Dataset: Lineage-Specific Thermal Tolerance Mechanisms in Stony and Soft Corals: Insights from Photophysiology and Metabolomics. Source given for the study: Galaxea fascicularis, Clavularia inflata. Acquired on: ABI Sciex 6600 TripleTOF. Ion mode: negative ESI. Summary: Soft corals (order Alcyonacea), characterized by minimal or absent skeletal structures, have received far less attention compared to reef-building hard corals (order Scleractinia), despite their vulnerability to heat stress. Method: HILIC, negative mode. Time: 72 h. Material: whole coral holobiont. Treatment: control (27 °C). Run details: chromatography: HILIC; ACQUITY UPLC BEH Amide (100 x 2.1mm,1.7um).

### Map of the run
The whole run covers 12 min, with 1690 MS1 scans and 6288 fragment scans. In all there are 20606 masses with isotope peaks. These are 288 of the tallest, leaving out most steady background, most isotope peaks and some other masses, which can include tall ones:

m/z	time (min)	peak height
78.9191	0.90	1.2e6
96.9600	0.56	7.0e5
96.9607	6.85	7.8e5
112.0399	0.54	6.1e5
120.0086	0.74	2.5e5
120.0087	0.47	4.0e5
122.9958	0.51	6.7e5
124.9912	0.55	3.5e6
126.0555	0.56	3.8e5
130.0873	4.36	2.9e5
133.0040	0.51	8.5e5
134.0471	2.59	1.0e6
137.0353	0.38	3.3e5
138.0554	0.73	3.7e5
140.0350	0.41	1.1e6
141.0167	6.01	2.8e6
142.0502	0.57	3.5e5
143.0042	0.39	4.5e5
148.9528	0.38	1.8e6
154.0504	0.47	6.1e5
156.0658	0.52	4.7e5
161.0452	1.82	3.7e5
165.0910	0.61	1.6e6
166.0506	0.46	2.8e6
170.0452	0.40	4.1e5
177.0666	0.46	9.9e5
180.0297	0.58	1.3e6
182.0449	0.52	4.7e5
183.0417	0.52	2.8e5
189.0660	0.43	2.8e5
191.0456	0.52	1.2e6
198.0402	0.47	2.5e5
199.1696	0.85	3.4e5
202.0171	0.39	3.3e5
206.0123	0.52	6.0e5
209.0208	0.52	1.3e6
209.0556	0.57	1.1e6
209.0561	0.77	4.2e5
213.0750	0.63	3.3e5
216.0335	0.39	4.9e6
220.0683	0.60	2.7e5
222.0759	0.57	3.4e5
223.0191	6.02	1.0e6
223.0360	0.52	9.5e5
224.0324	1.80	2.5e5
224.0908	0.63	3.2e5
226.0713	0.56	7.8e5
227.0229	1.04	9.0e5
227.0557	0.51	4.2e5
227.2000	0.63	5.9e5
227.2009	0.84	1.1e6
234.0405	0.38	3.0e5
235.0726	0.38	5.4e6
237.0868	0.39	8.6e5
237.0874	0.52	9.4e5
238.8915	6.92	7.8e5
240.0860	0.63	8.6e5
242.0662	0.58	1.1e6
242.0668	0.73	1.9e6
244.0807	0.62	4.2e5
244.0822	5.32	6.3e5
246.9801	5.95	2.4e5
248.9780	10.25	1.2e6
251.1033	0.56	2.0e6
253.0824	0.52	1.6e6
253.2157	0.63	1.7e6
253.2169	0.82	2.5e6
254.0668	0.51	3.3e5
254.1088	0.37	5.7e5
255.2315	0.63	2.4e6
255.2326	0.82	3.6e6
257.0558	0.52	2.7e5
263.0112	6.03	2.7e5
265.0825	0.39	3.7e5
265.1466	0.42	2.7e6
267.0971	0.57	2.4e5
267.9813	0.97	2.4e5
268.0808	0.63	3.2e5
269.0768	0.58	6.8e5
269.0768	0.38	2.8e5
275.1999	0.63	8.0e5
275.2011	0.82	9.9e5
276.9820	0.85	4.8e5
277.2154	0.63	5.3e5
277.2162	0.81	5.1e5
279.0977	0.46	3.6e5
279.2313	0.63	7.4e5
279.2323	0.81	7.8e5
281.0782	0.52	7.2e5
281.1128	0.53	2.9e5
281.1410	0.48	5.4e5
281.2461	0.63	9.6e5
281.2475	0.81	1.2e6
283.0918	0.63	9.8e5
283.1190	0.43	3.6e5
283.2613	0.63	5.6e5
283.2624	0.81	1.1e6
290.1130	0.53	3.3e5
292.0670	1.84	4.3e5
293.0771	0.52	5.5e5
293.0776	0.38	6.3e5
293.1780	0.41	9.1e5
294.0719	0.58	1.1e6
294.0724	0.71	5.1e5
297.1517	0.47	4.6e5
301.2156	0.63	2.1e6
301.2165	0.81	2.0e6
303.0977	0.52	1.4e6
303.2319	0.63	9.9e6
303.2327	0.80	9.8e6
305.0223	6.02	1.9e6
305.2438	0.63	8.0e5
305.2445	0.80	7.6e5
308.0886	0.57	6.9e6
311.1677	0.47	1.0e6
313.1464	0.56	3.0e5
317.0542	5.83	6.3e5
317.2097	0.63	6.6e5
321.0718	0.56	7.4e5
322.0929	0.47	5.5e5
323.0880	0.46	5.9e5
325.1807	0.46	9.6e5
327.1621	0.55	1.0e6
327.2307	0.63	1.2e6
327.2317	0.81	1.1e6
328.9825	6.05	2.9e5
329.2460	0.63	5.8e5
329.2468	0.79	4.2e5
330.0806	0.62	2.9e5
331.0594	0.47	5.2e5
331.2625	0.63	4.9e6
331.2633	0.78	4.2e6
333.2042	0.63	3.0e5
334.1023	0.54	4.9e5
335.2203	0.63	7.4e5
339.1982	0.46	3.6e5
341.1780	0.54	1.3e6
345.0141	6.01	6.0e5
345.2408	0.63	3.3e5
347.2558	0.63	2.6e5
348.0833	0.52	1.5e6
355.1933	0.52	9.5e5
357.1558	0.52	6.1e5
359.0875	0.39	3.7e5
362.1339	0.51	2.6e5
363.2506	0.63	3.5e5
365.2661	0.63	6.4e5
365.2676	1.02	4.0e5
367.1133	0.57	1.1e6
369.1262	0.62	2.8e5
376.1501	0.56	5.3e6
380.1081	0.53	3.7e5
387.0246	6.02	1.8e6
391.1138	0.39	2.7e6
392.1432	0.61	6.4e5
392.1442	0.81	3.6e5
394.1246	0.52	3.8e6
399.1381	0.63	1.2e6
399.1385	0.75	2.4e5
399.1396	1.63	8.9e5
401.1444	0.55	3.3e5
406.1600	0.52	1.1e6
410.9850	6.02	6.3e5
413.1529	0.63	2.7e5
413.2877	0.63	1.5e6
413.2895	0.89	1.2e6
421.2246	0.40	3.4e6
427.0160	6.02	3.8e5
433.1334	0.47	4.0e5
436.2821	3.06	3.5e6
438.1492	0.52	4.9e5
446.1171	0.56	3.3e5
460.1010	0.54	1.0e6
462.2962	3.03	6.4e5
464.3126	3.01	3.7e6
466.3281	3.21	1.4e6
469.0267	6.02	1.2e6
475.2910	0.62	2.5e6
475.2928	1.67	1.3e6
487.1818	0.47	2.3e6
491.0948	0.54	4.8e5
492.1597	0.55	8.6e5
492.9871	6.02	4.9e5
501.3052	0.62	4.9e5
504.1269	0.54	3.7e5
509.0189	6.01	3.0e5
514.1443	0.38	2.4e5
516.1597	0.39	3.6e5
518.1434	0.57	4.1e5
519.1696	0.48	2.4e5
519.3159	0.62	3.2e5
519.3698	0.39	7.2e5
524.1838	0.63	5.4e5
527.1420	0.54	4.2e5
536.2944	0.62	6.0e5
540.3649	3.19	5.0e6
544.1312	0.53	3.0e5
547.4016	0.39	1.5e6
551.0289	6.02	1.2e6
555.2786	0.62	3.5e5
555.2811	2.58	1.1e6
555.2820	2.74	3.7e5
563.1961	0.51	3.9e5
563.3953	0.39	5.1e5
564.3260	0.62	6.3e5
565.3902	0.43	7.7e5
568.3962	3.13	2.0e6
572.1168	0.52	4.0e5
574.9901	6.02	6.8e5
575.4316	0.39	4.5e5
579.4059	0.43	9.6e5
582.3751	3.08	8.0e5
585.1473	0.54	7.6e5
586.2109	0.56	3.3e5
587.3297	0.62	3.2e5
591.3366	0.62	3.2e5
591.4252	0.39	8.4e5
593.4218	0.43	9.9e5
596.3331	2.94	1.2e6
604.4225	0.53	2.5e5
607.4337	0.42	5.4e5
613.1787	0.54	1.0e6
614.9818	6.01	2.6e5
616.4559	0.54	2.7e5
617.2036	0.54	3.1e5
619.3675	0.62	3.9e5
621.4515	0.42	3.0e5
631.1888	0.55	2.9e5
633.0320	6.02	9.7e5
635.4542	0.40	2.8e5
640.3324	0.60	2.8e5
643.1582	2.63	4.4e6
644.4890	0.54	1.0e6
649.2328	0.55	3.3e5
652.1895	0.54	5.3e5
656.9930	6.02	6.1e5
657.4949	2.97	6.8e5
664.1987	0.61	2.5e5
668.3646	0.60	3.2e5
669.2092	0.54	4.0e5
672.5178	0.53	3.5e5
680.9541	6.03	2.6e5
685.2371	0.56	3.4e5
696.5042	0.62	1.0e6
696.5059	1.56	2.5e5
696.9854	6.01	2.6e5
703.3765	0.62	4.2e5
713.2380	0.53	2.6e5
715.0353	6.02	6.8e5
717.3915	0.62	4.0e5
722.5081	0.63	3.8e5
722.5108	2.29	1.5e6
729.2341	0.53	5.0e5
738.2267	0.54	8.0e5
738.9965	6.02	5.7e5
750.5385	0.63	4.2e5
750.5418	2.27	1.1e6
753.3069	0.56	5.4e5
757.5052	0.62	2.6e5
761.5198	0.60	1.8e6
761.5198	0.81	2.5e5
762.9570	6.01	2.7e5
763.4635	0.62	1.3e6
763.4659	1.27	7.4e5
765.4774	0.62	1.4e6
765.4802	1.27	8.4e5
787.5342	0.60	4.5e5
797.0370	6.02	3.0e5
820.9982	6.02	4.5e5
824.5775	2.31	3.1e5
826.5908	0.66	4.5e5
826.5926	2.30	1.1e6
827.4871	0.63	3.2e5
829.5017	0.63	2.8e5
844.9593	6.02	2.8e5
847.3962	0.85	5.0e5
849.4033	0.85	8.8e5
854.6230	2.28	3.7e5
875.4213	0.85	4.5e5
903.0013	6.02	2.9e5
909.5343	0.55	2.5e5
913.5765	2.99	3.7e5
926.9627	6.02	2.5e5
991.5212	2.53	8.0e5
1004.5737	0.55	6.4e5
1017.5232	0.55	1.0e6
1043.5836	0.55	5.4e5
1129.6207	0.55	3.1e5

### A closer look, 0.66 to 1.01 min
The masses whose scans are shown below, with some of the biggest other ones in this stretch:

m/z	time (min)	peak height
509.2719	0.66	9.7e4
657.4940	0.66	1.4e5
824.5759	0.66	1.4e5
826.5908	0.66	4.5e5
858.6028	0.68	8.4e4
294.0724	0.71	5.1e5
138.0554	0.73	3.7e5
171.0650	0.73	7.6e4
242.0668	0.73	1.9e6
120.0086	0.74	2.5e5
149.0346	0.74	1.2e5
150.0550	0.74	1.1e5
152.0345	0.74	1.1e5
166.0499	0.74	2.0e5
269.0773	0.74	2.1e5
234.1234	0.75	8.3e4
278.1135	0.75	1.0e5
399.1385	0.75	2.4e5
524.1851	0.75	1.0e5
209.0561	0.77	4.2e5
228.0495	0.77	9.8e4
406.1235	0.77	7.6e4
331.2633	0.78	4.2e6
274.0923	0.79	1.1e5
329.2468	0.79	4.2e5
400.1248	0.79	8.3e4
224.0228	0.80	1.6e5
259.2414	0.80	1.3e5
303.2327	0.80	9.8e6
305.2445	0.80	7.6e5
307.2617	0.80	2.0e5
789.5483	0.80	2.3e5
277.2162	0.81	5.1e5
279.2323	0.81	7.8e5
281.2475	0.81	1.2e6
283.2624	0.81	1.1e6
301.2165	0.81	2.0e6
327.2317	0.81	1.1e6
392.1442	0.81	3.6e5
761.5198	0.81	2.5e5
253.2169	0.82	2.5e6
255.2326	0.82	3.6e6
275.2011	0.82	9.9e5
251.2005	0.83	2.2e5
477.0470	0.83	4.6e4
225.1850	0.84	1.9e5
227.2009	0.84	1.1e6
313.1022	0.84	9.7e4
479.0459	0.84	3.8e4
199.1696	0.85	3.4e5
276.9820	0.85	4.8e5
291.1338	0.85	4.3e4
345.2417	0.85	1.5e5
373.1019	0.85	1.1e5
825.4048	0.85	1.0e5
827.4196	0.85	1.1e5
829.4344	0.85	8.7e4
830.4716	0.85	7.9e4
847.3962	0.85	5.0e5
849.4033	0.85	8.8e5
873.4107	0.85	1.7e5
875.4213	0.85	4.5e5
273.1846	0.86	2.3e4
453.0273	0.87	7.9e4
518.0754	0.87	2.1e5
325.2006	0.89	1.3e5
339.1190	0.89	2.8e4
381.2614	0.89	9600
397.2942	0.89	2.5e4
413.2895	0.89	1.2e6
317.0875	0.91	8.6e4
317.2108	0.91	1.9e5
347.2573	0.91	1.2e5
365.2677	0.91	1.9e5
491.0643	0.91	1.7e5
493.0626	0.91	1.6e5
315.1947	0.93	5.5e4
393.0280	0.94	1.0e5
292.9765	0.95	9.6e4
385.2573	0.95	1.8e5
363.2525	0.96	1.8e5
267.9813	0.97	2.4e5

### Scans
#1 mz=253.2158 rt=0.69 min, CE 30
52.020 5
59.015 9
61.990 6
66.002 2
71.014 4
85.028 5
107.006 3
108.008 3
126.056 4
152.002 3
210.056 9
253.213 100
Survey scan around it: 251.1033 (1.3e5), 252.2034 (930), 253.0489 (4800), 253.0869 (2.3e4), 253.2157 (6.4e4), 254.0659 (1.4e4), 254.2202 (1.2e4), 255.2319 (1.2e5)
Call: By mass alone: 71.014 C3H3O2-, 59.015 C2H3O2-, 52.020 C3H2N-.

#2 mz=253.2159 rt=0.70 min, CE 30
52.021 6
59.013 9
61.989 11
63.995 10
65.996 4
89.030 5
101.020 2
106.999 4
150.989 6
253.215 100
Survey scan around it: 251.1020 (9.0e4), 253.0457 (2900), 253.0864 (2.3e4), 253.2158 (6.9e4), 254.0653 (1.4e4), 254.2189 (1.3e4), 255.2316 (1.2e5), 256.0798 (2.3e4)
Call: Ion formula probably C16H29O2-. A better scan would help confirm this.

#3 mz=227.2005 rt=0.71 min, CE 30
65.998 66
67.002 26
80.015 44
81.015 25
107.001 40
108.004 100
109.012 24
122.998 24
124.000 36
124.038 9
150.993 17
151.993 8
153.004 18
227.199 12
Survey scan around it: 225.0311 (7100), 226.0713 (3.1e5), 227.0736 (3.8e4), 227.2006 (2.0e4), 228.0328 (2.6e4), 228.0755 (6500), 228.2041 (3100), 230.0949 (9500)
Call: Ion formula probably C14H27O2-. A better scan would help confirm this. Much of the strong signal is not assigned to this ion. The spectrum may be mixed.

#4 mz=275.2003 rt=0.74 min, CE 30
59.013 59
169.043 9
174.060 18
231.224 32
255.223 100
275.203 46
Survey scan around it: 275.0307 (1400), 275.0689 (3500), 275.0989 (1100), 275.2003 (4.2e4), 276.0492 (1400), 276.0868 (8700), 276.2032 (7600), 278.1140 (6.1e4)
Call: Ion formula C18H27O2-; adduct and structure open. A better scan would help confirm this. Much of the strong signal is not assigned to this ion.

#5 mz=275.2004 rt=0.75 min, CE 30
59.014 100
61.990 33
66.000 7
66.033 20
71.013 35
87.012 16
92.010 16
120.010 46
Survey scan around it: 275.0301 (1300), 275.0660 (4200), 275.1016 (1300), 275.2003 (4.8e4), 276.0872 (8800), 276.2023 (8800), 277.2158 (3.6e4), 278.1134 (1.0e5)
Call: Ion formula C16H28NaO2-; adduct and structure open. This ion alone may not settle the call. Estimated probability 0.93.
Fragment ions:
- m/z 59.014 C2H3O2-

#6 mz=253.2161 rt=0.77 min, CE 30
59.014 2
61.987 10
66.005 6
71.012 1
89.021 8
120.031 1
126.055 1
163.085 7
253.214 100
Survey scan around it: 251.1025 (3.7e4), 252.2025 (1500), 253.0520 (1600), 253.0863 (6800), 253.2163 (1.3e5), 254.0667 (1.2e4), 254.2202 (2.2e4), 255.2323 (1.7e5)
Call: Ion formula probably C16H29O2-. A better scan would help confirm this.

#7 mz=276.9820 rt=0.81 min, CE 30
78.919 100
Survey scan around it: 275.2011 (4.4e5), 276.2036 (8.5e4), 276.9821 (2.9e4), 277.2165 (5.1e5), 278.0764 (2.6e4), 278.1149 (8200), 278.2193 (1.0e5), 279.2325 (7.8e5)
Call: Ion formula probably C8H10BrN2O4-. Estimated probability 0.52. The spectrum may be mixed.
Fragment ions:
- m/z 78.919 Br-

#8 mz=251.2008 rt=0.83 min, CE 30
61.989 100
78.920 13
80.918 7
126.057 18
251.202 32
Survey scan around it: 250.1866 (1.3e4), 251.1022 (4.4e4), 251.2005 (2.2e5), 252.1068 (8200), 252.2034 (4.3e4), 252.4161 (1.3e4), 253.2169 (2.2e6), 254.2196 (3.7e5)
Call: Ion formula probably C16H27O2-. A better scan would help confirm this. Much of the strong signal is not assigned to this ion.

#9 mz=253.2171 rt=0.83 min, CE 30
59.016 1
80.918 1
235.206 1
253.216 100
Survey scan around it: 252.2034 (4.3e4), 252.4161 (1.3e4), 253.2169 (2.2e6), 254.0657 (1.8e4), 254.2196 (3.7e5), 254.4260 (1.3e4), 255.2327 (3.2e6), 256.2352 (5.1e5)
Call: C16H29O2-; most likely C16H30O2 as [M-H]-. No structure assigned.

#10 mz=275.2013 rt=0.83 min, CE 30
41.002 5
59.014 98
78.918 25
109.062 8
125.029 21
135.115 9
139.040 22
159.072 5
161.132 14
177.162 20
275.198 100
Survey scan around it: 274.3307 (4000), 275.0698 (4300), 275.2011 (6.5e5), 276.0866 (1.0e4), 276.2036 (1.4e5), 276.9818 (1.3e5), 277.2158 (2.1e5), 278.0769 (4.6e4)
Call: C18H27O2-; most likely C18H28O2 as [M-H]-. No structure assigned. A better scan would help confirm this. Estimated probability 0.92.
Fragment ions:
- m/z 41.002 C2HO-
- m/z 59.014 C2H3O2-
- m/z 161.132 C12H17-
- m/z 275.198 C18H27O2- precursor

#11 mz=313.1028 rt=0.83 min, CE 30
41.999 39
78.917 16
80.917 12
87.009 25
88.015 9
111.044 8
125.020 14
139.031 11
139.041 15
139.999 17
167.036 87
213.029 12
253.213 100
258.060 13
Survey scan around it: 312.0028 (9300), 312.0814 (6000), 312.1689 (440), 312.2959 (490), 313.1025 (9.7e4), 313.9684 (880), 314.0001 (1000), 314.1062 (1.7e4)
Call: Ion formula probably C13H17N2O7-. Estimated probability 0.69.
Fragment ions:
- m/z 41.999 CNO-
- m/z 87.009 C3H3O3-
- m/z 111.044 C6H7O2-
- m/z 139.041 C7H7O3-
- m/z 167.036 C8H7O4-
- m/z 258.060 C10H12NO7- loss of C3H5N

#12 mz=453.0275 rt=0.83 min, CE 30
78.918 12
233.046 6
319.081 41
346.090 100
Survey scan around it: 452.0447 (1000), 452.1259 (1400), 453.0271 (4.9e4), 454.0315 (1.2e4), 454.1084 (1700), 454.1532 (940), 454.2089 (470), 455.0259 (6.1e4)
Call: Formula candidates: C18H18BrN2O7- 0.19.

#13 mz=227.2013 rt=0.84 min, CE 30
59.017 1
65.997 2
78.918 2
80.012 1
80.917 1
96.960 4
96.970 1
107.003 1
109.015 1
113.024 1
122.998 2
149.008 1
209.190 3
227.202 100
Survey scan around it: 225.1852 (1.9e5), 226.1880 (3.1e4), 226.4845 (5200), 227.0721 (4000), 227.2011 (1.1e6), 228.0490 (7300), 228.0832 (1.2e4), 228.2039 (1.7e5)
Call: Ion formula probably C14H27O2-.

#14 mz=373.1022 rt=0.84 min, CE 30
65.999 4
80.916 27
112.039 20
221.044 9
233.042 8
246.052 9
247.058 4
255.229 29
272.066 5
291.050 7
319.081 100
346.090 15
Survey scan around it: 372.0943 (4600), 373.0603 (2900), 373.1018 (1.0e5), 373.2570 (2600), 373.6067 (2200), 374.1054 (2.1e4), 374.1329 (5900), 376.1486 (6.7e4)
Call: Losses from the precursor: HCN to 346.090. Formula candidates: C18H17N2O7- 0.22.

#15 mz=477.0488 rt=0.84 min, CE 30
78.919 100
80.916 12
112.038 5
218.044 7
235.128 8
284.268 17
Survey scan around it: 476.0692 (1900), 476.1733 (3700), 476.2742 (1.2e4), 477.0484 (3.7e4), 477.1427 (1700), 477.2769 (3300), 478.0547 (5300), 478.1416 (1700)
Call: Formula candidates: C21H17BrF3N4O- 0.13.

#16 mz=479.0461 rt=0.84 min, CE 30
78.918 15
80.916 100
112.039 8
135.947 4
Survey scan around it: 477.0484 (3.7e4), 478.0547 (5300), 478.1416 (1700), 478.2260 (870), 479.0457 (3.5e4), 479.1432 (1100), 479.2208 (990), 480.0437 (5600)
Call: Reads as inorganic or metal-containing ion. A better scan would help confirm this. Estimated probability 0.78.

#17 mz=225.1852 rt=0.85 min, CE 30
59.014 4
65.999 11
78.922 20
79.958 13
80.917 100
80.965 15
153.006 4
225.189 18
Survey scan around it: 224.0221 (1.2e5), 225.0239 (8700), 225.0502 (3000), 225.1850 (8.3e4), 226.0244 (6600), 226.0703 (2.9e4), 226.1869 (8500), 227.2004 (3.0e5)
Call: Ion formula probably C14H25O2-. A better scan would help confirm this. Much of the strong signal is not assigned to this ion.

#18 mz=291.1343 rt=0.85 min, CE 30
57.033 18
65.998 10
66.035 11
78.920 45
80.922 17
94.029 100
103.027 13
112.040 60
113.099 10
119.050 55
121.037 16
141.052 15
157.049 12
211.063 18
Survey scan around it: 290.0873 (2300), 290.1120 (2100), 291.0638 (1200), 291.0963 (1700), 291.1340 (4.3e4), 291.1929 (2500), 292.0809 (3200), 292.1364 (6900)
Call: By mass alone: 113.099 C7H13O-, 57.033 C3H5O-.

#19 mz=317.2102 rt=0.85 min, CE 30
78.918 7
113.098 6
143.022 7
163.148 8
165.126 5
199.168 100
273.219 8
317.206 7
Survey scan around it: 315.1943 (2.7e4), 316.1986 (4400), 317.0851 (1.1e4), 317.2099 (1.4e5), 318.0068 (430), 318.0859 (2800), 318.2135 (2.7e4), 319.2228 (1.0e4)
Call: Ion formula probably C20H29O3-. Estimated probability 0.69.
Fragment ions:
- m/z 113.098 C7H13O-
- m/z 163.148 C12H19-
- m/z 199.168 C12H23O2-

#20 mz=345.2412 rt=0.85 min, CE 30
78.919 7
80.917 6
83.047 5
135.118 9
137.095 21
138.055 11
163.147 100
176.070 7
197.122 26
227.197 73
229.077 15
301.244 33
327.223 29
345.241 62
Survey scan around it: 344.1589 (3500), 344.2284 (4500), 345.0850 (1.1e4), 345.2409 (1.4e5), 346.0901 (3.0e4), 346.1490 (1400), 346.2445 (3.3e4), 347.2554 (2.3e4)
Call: Ion formula probably C22H33O3-. A better scan would help confirm this. Much of the strong signal is not assigned to this ion.

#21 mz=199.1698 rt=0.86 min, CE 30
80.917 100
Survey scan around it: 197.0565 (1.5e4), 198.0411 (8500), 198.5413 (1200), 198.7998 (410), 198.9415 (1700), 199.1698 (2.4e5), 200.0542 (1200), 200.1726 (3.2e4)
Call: Ion formula probably C12H23O2-. A better scan would help confirm this. Much of the strong signal is not assigned to this ion.

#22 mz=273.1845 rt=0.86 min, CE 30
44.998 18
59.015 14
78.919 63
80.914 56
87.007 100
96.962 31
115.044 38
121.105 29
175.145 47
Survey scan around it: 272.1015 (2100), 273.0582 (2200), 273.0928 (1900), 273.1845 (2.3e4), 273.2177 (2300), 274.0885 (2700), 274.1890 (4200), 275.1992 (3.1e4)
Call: Ion formula probably C18H25O2-. This ion alone may not settle the call. Much of the strong signal is not assigned to this ion.

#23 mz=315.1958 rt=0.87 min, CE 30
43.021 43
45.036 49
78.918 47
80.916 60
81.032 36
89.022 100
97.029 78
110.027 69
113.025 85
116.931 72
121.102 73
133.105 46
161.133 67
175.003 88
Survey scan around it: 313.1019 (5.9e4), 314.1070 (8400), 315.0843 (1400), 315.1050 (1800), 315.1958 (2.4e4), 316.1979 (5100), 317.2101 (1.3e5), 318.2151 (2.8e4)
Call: Ion formula probably C20H27O3-. Much of the strong signal is not assigned to this ion.

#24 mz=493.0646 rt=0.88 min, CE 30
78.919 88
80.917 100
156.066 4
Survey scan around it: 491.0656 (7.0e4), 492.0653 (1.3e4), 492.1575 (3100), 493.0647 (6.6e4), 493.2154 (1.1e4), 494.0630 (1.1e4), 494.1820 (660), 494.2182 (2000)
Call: Reads as inorganic or metal-containing ion. Estimated probability 0.80.

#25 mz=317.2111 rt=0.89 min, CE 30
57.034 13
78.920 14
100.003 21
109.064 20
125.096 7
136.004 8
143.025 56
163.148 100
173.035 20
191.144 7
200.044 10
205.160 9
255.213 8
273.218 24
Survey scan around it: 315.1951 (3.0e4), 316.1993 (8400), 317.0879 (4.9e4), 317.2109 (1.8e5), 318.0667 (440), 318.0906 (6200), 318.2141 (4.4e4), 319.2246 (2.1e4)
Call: A weak lead: FA 20:5;O, C20H30O3, [M-H]-.

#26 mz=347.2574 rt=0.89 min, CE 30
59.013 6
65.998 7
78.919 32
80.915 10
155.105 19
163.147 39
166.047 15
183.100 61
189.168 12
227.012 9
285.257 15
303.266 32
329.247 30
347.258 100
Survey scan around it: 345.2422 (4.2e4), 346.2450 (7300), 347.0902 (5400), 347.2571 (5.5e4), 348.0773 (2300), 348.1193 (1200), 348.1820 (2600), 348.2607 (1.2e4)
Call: [M-H]- of FA 22:4;O, C22H36O3. Estimated probability 0.91.
Fragment ions:
- m/z 59.013 C2H3O2-
- m/z 163.147 C12H19-
- m/z 183.100 C10H15O3-
- m/z 285.257 C21H33- loss of CH2O3
- m/z 303.266 C21H35O- loss of CO2
- m/z 329.247 C22H33O2- loss of H2O
- m/z 347.258 C22H35O3- precursor

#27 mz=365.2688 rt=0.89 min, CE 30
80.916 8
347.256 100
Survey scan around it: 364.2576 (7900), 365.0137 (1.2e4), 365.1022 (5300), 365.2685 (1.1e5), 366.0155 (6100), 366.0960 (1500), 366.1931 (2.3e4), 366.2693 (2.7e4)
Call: C22H37O4-; most likely C22H38O4 as [M-H]-. No structure assigned. Estimated probability 0.75.
Possible structures for C22H38O4 [M-H]- (probability):
- CCCCC(C)(C)C=CCC1C(O)CC(=O)C1CCCCCCC(=O)O, p=0.12
- 8,13-dimethylicosa-8,12-dienedioic acid, CC(=CCCC=C(C)CCCCCCC(=O)O)CCCCCCC(=O)O, p=0.05
- not listed, p=0.83
Fragment ions:
- m/z 347.256 C22H35O3- loss of H2O

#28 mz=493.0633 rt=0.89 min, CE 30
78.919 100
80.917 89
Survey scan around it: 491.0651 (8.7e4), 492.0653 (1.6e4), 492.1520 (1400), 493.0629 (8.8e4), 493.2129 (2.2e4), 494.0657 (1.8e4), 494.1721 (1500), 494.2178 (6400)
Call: Reads as inorganic or metal-containing ion. Estimated probability 0.80.

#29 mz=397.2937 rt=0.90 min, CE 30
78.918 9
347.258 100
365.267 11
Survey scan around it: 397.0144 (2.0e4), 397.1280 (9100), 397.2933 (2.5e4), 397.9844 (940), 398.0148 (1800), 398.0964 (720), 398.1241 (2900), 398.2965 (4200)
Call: Not annotated. The spectrum may be mixed.

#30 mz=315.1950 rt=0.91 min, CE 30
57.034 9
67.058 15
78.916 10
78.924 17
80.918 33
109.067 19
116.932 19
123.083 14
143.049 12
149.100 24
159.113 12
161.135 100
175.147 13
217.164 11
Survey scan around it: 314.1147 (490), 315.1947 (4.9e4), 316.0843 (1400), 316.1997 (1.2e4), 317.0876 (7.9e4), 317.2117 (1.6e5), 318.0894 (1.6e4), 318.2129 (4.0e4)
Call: Ion formula probably C20H27O3-. A better scan would help confirm this. Estimated probability 0.85.
Possible structures for C20H28O3 [M-H]- (probability):
- 15-deoxy-PGJ2, CCCCCC=CC=C1C(=O)C=CC1CC=CCCCC(=O)O, p=0.06
- 15-deoxy-Delta(12,14)-prostaglandin A2, CCCCCC=CC=C1C=CC(=O)C1CC=CCCCC(=O)O, p=0.04
- not listed, p=0.90
Fragment ions:
- m/z 57.034 C3H5O-
- m/z 109.067 C7H9O-
- m/z 123.083 C8H11O-
- m/z 143.049 C10H7O-
- m/z 161.135 C12H17-

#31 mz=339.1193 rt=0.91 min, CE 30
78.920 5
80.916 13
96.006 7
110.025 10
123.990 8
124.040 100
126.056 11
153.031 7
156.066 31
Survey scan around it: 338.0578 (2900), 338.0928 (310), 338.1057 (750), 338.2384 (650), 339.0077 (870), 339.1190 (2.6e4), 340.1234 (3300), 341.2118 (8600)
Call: Ion formula probably C15H19N2O7-. Estimated probability 0.51.
Fragment ions:
- m/z 110.025 C5H4NO2-
- m/z 123.990 CH2NO6-
- m/z 124.040 C6H6NO2-
- m/z 126.056 C6H8NO2-
- m/z 153.031 C6H5N2O3-
- m/z 156.066 C7H10NO3-

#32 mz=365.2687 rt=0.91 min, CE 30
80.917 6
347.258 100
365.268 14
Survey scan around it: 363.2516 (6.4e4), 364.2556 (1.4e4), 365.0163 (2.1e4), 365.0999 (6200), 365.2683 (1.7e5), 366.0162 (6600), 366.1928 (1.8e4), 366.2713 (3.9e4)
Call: C22H37O4-; most likely C22H38O4 as [M-H]-. No structure assigned. Estimated probability 0.75.
Possible structures for C22H38O4 [M-H]- (probability):
- CCCCC(C)(C)C=CCC1C(O)CC(=O)C1CCCCCCC(=O)O, p=0.12
- 8,13-dimethylicosa-8,12-dienedioic acid, CC(=CCCC=C(C)CCCCCCC(=O)O)CCCCCCC(=O)O, p=0.05
- not listed, p=0.83
Fragment ions:
- m/z 347.258 C22H35O3- loss of H2O
- m/z 365.268 C22H37O4- precursor

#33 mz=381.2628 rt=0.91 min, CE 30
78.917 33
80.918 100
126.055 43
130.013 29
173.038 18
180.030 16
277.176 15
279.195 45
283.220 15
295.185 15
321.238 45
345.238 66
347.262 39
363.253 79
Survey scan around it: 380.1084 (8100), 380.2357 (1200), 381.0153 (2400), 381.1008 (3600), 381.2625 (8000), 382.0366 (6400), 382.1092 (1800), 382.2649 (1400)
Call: Ion formula probably C22H37O5-.

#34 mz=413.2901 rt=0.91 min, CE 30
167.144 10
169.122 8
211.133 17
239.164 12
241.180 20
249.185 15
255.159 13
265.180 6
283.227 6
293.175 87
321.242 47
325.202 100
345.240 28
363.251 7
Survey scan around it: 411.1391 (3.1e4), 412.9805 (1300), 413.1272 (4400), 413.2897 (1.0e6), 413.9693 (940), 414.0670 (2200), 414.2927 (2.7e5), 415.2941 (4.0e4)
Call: Ion formula probably C23H41O6-. Estimated probability 0.59.
Fragment ions:
- m/z 167.144 C11H19O-
- m/z 169.122 C10H17O2-
- m/z 211.133 C12H19O3-
- m/z 239.164 C14H23O3-
- m/z 241.180 C14H25O3-
- m/z 249.185 C16H25O2-
- m/z 255.159 C14H23O4-
- m/z 265.180 C16H25O3-
- m/z 283.227 C17H31O3-
- m/z 321.242 C20H33O3- loss of C3H8O3
- m/z 325.202 C18H29O5- loss of C5H12O
- m/z 345.240 C22H33O3-
- m/z 363.251 C22H35O4-

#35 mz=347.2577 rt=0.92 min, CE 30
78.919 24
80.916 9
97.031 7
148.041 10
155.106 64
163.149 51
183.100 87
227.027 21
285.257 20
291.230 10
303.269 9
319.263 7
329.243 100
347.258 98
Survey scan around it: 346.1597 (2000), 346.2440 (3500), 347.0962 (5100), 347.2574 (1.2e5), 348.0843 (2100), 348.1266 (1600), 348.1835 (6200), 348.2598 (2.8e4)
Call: Comes out with scan 27, which has this ion among its fragments, so it may be a piece broken off in the ion source. From this scan alone: Ion formula probably C22H35O3-. A better scan would help confirm this.

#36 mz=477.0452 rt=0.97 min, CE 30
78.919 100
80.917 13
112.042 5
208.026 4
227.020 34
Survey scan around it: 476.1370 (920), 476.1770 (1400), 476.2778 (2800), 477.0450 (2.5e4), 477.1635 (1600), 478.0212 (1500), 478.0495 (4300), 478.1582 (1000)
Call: Reads as inorganic or metal-containing ion. A better scan would help confirm this. Estimated probability 0.68.

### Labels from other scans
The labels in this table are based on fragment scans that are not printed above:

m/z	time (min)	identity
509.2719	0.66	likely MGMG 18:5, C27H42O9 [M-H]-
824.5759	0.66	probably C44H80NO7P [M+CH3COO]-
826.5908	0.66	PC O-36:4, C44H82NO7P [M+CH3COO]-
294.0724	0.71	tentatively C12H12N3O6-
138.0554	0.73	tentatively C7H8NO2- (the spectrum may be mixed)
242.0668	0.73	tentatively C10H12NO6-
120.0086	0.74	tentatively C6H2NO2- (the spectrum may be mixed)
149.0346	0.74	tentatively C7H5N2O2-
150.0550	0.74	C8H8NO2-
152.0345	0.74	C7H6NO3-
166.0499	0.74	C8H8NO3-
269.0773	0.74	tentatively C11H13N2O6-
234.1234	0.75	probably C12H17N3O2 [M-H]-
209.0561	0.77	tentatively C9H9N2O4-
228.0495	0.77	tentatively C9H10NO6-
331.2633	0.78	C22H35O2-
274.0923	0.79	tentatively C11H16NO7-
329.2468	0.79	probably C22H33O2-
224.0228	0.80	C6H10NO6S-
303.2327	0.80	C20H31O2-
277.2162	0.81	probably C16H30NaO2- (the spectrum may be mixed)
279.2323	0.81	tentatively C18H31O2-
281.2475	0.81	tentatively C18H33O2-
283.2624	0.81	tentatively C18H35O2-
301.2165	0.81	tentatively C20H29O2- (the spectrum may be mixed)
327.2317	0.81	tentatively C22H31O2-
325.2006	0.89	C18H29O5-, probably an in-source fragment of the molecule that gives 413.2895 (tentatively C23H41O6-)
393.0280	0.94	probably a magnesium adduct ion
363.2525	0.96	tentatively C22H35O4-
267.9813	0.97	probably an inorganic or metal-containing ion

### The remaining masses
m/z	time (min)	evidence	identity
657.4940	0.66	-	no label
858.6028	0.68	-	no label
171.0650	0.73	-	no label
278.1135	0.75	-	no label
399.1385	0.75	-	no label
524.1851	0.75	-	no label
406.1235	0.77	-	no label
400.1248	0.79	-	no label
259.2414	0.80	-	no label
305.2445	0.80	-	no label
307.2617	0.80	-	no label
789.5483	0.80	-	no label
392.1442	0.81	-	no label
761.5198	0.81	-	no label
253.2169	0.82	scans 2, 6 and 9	probably C16H30O2 [M-H]-
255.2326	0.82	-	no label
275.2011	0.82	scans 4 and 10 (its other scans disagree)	probably C18H28O2 [M-H]-
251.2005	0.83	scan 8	tentatively C16H27O2- (the spectrum may be mixed)
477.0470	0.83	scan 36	probably an inorganic or metal-containing ion
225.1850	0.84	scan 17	tentatively C14H25O2- (the spectrum may be mixed)
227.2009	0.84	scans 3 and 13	tentatively C14H27O2- (the spectrum may be mixed)
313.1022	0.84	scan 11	tentatively C13H17N2O7-
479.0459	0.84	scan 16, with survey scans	probably an isotope peak of 477.0470
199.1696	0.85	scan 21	tentatively C12H23O2- (the spectrum may be mixed)
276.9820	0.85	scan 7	tentatively C8H10BrN2O4- (the spectrum may be mixed)
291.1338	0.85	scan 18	no label
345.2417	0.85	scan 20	tentatively C22H33O3- (the spectrum may be mixed)
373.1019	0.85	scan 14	no label
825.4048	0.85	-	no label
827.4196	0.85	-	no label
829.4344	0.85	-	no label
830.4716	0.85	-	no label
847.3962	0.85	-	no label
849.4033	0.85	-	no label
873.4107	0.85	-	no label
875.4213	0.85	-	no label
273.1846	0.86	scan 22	tentatively C18H25O2- (the spectrum may be mixed)
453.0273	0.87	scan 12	no label
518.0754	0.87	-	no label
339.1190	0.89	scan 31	tentatively C15H19N2O7-
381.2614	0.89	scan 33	tentatively C22H37O5-
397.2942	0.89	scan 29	no label
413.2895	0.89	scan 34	tentatively C23H41O6-
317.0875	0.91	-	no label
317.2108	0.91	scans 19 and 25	tentatively FA 20:5;O, C20H30O3 [M-H]-
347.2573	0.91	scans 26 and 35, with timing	FA 22:4;O, C22H36O3 [M-H]-, though it may just be an in-source fragment of the molecule that gives 365.2677 (C22H38O4)
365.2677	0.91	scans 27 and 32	probably C22H38O4 [M-H]-
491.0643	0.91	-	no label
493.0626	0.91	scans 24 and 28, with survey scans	probably an isotope peak of 491.0643
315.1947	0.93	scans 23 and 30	tentatively C20H27O3- (the spectrum may be mixed)
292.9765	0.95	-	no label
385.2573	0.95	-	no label